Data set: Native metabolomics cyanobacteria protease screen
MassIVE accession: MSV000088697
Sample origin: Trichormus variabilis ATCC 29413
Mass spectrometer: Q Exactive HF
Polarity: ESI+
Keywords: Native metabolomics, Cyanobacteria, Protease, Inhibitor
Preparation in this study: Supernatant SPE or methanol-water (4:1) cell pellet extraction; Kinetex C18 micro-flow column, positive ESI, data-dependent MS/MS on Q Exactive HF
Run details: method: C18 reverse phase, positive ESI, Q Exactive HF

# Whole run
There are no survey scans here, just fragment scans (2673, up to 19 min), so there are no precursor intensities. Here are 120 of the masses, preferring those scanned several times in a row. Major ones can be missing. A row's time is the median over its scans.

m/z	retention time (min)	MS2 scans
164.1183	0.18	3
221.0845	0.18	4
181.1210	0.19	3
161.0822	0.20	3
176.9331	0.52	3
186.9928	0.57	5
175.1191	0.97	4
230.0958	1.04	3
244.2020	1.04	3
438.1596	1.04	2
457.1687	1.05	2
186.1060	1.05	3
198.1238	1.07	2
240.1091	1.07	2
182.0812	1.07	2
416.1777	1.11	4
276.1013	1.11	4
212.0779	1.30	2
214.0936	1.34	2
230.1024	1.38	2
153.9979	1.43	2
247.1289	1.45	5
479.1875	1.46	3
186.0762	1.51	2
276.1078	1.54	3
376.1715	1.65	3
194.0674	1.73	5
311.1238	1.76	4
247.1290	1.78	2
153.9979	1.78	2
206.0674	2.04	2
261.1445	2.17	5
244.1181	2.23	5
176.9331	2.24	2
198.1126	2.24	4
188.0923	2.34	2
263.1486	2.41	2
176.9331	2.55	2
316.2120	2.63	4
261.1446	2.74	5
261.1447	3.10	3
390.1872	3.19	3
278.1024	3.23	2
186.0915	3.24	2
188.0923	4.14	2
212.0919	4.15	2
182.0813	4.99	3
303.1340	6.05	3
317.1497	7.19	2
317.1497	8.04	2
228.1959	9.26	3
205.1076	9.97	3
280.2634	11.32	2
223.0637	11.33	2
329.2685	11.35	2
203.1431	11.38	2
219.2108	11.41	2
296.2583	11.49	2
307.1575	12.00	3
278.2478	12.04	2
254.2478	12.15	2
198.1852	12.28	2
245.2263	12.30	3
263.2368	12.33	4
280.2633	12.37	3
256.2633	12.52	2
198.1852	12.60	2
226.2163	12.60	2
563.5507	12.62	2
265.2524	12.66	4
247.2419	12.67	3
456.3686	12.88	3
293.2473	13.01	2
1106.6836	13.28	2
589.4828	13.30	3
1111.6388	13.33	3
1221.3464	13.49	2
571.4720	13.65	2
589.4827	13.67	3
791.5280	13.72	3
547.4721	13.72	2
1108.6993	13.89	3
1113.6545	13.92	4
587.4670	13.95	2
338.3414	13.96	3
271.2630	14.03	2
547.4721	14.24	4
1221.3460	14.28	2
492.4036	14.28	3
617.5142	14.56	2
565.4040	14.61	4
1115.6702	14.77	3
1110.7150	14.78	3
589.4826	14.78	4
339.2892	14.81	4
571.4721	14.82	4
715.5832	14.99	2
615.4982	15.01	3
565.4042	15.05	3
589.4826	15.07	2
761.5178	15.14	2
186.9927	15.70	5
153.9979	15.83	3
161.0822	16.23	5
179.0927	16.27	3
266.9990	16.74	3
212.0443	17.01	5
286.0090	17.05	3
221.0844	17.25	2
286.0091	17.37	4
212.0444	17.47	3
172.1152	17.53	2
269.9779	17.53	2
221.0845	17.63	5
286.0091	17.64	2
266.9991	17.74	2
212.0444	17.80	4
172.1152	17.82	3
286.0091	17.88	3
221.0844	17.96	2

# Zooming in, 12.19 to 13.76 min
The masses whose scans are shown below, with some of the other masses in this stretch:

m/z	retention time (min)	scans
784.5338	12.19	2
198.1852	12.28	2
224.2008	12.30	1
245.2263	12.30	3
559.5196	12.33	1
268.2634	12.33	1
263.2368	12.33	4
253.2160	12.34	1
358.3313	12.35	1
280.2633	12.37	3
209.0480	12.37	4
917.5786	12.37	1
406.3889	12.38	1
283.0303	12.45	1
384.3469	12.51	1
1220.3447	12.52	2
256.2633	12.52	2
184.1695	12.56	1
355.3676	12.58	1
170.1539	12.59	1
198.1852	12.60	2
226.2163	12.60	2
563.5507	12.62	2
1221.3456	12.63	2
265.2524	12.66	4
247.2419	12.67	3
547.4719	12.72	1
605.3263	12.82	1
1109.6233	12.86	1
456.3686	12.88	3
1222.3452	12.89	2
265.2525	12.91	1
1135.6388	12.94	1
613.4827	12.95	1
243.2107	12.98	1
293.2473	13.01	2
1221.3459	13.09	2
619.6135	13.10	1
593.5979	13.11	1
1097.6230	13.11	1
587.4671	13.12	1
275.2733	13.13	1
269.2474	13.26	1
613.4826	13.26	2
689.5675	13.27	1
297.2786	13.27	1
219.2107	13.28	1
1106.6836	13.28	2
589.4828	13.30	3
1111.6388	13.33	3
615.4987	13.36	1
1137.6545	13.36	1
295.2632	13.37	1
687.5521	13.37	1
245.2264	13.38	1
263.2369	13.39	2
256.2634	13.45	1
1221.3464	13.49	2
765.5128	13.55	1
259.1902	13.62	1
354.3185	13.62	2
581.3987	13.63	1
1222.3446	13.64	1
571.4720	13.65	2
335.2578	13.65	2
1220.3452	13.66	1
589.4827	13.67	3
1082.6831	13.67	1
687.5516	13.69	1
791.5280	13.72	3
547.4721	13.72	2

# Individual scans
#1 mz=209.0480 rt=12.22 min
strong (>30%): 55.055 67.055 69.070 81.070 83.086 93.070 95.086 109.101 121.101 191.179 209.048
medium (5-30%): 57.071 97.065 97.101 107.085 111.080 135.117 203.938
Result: Low-mass fragments fit 97.065 C6H9O+, 93.070 C7H9+, 83.086 C6H11+, 81.070 C6H9+, 69.070 C5H9+, 67.055 C5H7+, 55.055 C4H7+. Formula: undetermined. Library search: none.

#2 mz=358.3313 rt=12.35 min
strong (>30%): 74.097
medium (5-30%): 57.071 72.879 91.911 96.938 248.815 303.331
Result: Low-mass fragments fit 74.097 C4H12N+. Tentative formulas, best first: C21H44NO3+ 0.42. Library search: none.

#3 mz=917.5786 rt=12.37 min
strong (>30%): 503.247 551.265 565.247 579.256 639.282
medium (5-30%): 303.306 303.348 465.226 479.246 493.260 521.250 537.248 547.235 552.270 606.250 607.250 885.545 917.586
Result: Tentative composition C56H77N4O7+.
Possible structures for C56H76N4O7 [M+H]+ (probability): C=Cc1c(C)c2cc3nc(c4c5nc(cc6[nH]c(cc1[nH]2)c(C)c6CC)C(C)=C5C(=O)OC4(OC)C(=O)OC)C(CCC(=O)OCC=C(C)CCCC(C)CCCC(C)CCCC(C)C)C3C: 0.27; C=Cc1c2[nH]c(c1C)C=C1N=C(C(=C(O)C(=O)OC)C3=NC(=CC4=NC(=C2)C(C)=C4CC)C(C)=C3C(=O)OC)C(CCC(=O)OCC=C(C)CCCC(C)CCCC(C)CCCC(C)C)C1C: 0.04; not listed: 0.69
Peak assignments: m/z 303.306 C22H39+; m/z 465.226 C26H31N3O5+•; m/z 503.247 C32H31N4O2+; m/z 547.235 C33H31N4O4+; m/z 551.265 C33H35N4O4+; m/z 565.247 C33H33N4O5+; m/z 606.250 C37H36NO7+; m/z 639.282 C36H39N4O7+; m/z 917.586 C56H77N4O7+ precursor

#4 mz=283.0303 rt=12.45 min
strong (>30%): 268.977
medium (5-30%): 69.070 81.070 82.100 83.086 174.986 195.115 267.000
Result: Likely inorganic or metal-containing ion. This scan alone may not settle the call.

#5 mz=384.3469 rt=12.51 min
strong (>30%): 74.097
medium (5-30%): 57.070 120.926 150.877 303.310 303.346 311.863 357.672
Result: Ion formula C23H46NO3+; adduct and structure open. This scan alone may not settle the call.
Peak assignments: m/z 57.070 C4H9+; m/z 74.097 C4H12N+

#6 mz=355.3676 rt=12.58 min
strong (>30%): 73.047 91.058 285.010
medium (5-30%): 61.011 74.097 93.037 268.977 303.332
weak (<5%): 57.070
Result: Likely siloxane background ion.

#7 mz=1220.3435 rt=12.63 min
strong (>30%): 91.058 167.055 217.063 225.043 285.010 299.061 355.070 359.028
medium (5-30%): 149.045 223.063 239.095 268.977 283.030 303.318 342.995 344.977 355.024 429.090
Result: Likely siloxane background ion.

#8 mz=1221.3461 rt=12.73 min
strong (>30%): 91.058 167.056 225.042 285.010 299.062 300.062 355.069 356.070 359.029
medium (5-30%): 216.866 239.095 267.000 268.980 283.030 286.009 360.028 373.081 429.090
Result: Likely siloxane background ion.

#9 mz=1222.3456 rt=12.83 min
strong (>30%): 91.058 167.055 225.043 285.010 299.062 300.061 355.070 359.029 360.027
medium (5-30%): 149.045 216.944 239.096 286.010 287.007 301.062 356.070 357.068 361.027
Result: Likely siloxane background ion.

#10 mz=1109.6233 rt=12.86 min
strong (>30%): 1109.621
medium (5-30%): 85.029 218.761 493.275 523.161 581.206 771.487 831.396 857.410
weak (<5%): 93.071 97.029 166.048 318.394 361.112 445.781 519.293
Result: Low-mass fragments fit 97.029 C5H5O2+, 85.029 C4H5O2+. Formula: undetermined. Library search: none.

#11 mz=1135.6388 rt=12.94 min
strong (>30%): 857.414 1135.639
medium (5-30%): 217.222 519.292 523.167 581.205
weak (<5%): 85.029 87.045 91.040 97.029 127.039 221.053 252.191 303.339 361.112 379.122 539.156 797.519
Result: Low-mass fragments fit 127.039 C6H7O3+, 97.029 C5H5O2+, 87.045 C4H7O2+, 85.029 C4H5O2+. Formula: undetermined. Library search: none.

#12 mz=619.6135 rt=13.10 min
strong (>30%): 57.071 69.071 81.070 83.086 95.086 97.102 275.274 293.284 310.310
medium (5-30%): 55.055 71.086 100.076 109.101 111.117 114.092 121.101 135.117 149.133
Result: Ion formula C40H79N2O2+; adduct and structure open.
Peak assignments: m/z 55.055 C4H7+; m/z 57.071 C4H9+; m/z 69.071 C5H9+; m/z 71.086 C5H11+; m/z 81.070 C6H9+; m/z 83.086 C6H11+; m/z 95.086 C7H11+; m/z 97.102 C7H13+; m/z 100.076 C5H10NO+; m/z 109.101 C8H13+; m/z 111.117 C8H15+; m/z 114.092 C6H12NO+; m/z 121.101 C9H13+; m/z 135.117 C10H15+; m/z 149.133 C11H17+; m/z 275.274 C20H35+; m/z 293.284 C20H37O+

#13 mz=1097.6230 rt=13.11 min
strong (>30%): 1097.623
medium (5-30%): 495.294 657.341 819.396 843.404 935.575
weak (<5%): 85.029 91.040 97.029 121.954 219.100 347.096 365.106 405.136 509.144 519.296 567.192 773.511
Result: Mass differences fit C6H10O5 to 935.575. Low-mass fragments fit 97.029 C5H5O2+, 91.040 C3H7O3+, 85.029 C4H5O2+. Formula: undetermined. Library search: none.

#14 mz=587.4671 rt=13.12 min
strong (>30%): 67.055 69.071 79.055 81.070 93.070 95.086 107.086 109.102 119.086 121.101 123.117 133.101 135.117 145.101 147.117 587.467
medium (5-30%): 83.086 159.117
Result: Tentative composition C37H63O5+.
Peak assignments: m/z 67.055 C5H7+; m/z 69.071 C5H9+; m/z 79.055 C6H7+; m/z 81.070 C6H9+; m/z 83.086 C6H11+; m/z 93.070 C7H9+; m/z 95.086 C7H11+; m/z 107.086 C8H11+; m/z 109.102 C8H13+; m/z 119.086 C9H11+; m/z 121.101 C9H13+; m/z 123.117 C9H15+; m/z 133.101 C10H13+; m/z 135.117 C10H15+; m/z 145.101 C11H13+; m/z 147.117 C11H15+; m/z 159.117 C12H15+; m/z 587.467 C37H63O5+ precursor

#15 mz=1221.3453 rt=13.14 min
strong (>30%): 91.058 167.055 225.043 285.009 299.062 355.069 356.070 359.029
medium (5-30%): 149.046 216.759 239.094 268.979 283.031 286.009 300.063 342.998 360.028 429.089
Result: Likely siloxane background ion.

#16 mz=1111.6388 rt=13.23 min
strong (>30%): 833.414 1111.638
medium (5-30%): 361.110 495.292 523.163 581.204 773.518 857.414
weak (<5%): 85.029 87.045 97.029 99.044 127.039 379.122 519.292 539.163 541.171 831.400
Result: Low-mass fragments fit 127.039 C6H7O3+, 99.044 C5H7O2+, 97.029 C5H5O2+, 87.045 C4H7O2+, 85.029 C4H5O2+. Formula: undetermined. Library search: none.

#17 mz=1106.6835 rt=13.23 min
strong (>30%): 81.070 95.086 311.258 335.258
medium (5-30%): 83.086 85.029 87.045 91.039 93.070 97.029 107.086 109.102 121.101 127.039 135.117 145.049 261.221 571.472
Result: Low-mass fragments fit 135.117 C10H15+, 127.039 C6H7O3+, 121.101 C9H13+, 109.102 C8H13+, 107.086 C8H11+, 97.029 C5H5O2+, 95.086 C7H11+, 93.070 C7H9+, 91.039 C3H7O3+, 87.045 C4H7O2+, 85.029 C4H5O2+, 83.086 C6H11+, 81.070 C6H9+. Formula: undetermined. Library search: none.

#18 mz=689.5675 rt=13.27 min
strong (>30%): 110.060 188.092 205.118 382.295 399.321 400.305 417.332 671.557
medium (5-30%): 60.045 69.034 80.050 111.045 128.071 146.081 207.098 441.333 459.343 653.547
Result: C38H77N2O8+; most likely C38H76N2O8 as [M+H]+. No structure assigned.

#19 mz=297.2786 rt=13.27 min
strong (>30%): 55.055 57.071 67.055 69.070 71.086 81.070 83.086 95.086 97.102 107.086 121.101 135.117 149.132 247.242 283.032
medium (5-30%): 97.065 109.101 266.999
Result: A weak lead: FA 18:1 methyl ester, C19H36O2, [M+H]+.
Peak assignments: m/z 55.055 C4H7+; m/z 57.071 C4H9+; m/z 67.055 C5H7+; m/z 69.070 C5H9+; m/z 71.086 C5H11+; m/z 81.070 C6H9+; m/z 83.086 C6H11+; m/z 95.086 C7H11+; m/z 97.065 C6H9O+; m/z 97.102 C7H13+; m/z 107.086 C8H11+; m/z 109.101 C8H13+; m/z 121.101 C9H13+; m/z 135.117 C10H15+; m/z 149.132 C11H17+; m/z 247.242 C18H31+

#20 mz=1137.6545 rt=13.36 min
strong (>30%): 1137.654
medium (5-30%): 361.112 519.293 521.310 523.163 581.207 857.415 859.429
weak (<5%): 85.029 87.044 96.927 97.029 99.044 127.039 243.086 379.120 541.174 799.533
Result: Low-mass fragments fit 127.039 C6H7O3+, 99.044 C5H7O2+, 97.029 C5H5O2+, 87.044 C4H7O2+, 85.029 C4H5O2+. Formula: undetermined. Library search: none.

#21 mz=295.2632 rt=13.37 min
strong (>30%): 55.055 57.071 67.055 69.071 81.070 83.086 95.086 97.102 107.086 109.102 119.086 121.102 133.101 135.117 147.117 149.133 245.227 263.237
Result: A weak lead: FA 18:1;O methyl ester, C19H36O3, [M+H-H2O]+.
Peak assignments: m/z 55.055 C4H7+; m/z 57.071 C4H9+; m/z 67.055 C5H7+; m/z 69.071 C5H9+; m/z 81.070 C6H9+; m/z 83.086 C6H11+; m/z 95.086 C7H11+; m/z 97.102 C7H13+; m/z 107.086 C8H11+; m/z 109.102 C8H13+; m/z 119.086 C9H11+; m/z 121.102 C9H13+; m/z 133.101 C10H13+; m/z 135.117 C10H15+; m/z 147.117 C11H15+; m/z 149.133 C11H17+; m/z 245.227 C18H29+; m/z 263.237 C18H31O+

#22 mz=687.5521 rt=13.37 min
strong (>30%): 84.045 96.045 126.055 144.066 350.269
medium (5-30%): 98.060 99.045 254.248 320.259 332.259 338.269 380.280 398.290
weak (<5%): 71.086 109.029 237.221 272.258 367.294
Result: C38H75N2O8+; most likely C38H74N2O8 as [M+H]+. No structure assigned.
Possible structures for C38H74N2O8 [M+H]+ (probability): CC(C)CCCCCCCCCCC(O)CC(=O)NC1C(O)OC(CO)C(O)C1NC(=O)CC(O)CCCCCCCCCCC(C)C (in silico): 0.06; CCCCCCCCCCCCCC(O)CC(=O)NC1C(O)OC(CO)C(O)C1NC(=O)CC(O)CCCCCCCCCCCCC (in silico): 0.05; not listed: 0.89
Peak assignments: m/z 84.045 C4H6NO+; m/z 96.045 C5H6NO+; m/z 98.060 C5H8NO+; m/z 99.045 C5H7O2+; m/z 109.029 C6H5O2+; m/z 126.055 C6H8NO2+; m/z 144.066 C6H10NO3+; m/z 254.248 C16H32NO+; m/z 320.259 C20H34NO2+; m/z 332.259 C21H34NO2+

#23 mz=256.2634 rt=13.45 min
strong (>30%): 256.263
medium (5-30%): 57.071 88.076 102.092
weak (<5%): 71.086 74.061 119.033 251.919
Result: [M+H]+ of C16H33NO; probably Palmitamide, CCCCCCCCCCCCCCCC(N)=O or a near isomer. Likely class: Fatty Acyls.
Peak assignments: m/z 57.071 C4H9+; m/z 71.086 C5H11+; m/z 74.061 C3H8NO+; m/z 88.076 C4H10NO+; m/z 102.092 C5H12NO+; m/z 256.263 C16H34NO+ precursor

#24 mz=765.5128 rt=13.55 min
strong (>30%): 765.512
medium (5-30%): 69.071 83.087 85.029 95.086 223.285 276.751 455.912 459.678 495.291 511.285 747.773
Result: Low-mass fragments fit 95.086 C7H11+, 69.071 C5H9+. Formula: undetermined. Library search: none.

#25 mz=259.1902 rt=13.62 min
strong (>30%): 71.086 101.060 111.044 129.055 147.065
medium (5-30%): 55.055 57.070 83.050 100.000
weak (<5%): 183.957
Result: [M+H]+ of C14H26O4; probably Mono(2-ethylhexyl) adipate, CCCCC(CC)COC(=O)CCCCC(=O)O or a near isomer. Likely class: Fatty Acyls.
Possible structures for C14H26O4 [M+H]+ (probability): Mono(2-ethylhexyl) adipate, CCCCC(CC)COC(=O)CCCCC(=O)O: 0.40; Diisobutyl adipate, CC(C)COC(=O)CCCCC(=O)OCC(C)C: 0.04; not listed: 0.56
Peak assignments: m/z 55.055 C4H7+; m/z 57.070 C4H9+; m/z 71.086 C5H11+; m/z 83.050 C5H7O+; m/z 101.060 C5H9O2+; m/z 111.044 C6H7O2+; m/z 129.055 C6H9O3+; m/z 147.065 C6H11O4+

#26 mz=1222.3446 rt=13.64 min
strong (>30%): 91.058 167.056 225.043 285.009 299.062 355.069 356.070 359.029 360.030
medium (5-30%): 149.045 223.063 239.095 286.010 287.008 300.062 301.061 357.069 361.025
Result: Likely siloxane background ion.

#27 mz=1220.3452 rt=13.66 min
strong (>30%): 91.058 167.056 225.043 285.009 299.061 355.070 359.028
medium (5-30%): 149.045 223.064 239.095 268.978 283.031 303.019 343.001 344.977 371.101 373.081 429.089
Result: Likely siloxane background ion.

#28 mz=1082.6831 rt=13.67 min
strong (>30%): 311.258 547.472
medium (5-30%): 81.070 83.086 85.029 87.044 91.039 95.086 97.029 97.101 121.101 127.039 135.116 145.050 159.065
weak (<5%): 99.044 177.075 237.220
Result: Low-mass fragments fit 127.039 C6H7O3+, 121.101 C9H13+, 97.101 C7H13+, 97.029 C5H5O2+, 95.086 C7H11+, 91.039 C3H7O3+, 87.044 C4H7O2+, 85.029 C4H5O2+, 83.086 C6H11+, 81.070 C6H9+. Formula: undetermined. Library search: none.

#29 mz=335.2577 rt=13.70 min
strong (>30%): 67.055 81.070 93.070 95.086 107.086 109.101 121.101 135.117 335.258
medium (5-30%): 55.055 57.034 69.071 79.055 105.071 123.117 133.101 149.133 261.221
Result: A weak lead: MG 18:3, C21H36O4, [M+H-H2O]+.
Peak assignments: m/z 55.055 C4H7+; m/z 57.034 C3H5O+; m/z 67.055 C5H7+; m/z 69.071 C5H9+; m/z 79.055 C6H7+; m/z 81.070 C6H9+; m/z 93.070 C7H9+; m/z 95.086 C7H11+; m/z 105.071 C8H9+; m/z 107.086 C8H11+; m/z 109.101 C8H13+; m/z 121.101 C9H13+; m/z 123.117 C9H15+; m/z 133.101 C10H13+; m/z 135.117 C10H15+; m/z 149.133 C11H17+; m/z 335.258 C21H35O3+ precursor

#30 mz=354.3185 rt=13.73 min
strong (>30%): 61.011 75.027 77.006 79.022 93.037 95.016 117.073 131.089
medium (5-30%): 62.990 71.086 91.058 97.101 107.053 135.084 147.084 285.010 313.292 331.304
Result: Low-mass fragments fit 97.101 C7H13+, 71.086 C5H11+. Formula: undetermined. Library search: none.

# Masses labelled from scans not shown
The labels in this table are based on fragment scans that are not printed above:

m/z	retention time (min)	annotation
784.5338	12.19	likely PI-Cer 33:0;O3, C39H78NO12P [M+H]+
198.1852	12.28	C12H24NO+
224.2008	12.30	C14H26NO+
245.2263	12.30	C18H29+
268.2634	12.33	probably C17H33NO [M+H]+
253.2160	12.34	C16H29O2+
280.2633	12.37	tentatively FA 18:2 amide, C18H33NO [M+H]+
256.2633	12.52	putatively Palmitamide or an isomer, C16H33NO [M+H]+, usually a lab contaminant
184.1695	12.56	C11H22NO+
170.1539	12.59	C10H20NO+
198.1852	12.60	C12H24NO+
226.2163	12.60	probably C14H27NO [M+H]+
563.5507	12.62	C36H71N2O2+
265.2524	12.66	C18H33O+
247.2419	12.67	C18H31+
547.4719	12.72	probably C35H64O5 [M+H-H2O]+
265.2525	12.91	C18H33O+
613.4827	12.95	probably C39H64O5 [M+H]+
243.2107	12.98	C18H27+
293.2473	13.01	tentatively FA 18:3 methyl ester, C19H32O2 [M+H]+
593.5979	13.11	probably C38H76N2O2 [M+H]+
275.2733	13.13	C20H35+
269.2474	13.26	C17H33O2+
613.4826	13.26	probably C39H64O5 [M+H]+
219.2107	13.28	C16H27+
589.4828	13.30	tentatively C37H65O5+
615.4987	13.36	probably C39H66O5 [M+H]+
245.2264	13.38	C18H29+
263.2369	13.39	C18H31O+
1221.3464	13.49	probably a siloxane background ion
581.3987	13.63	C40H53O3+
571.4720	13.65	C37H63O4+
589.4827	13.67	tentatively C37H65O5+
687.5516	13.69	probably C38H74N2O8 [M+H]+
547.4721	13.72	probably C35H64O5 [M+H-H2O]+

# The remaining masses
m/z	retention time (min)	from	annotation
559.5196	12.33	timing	probably [2M+H]+ of the molecule that gives 280.2633 (tentatively FA 18:2 amide)
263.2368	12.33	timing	probably [M+H-NH3]+ of the molecule that gives 280.2633 (tentatively FA 18:2 amide)
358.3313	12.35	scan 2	no label
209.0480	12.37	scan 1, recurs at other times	no label (perhaps background, or a peak's tail)
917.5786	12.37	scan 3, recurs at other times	tentatively C56H77N4O7+ (perhaps background, or a peak's tail)
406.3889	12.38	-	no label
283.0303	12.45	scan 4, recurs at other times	probably an inorganic or metal-containing ion (perhaps background, or a peak's tail)
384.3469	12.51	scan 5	probably C23H46NO3+
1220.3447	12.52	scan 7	probably a siloxane background ion
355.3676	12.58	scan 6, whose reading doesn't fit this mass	no label
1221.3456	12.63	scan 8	probably a siloxane background ion
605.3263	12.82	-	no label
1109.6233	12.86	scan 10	no label
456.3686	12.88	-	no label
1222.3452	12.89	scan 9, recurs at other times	probably a siloxane background ion (perhaps background, or a peak's tail)
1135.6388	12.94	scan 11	no label
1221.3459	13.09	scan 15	probably a siloxane background ion
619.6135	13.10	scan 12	C40H79N2O2+
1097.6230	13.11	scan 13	no label
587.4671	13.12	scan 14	tentatively C37H63O5+
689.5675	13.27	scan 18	probably C38H76N2O8 [M+H]+
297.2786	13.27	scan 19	tentatively FA 18:1 methyl ester, C19H36O2 [M+H]+
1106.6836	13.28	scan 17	no label
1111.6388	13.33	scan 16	no label
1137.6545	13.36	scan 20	no label
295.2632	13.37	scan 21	tentatively FA 18:1;O methyl ester, C19H36O3 [M+H-H2O]+
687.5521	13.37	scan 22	probably C38H74N2O8 [M+H]+
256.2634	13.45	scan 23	likely Palmitamide or an isomer, C16H33NO [M+H]+, usually a lab contaminant
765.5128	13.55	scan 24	no label
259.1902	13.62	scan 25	likely Mono(2-ethylhexyl) adipate or an isomer, C14H26O4 [M+H]+, usually a lab contaminant
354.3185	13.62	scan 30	no label
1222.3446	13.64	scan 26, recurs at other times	probably a siloxane background ion (perhaps background, or a peak's tail)
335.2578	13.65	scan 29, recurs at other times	tentatively MG 18:3, C21H36O4 [M+H-H2O]+ (perhaps background, or a peak's tail)
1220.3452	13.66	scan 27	probably a siloxane background ion
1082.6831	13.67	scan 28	no label
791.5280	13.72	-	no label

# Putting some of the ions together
- At 12.37 min, 3 masses probably come from one molecule, tentatively FA 18:2 amide (C18H33NO): 280.2633 [M+H]+, 559.5196 [2M+H]+ and 263.2368 [M+H-NH3]+.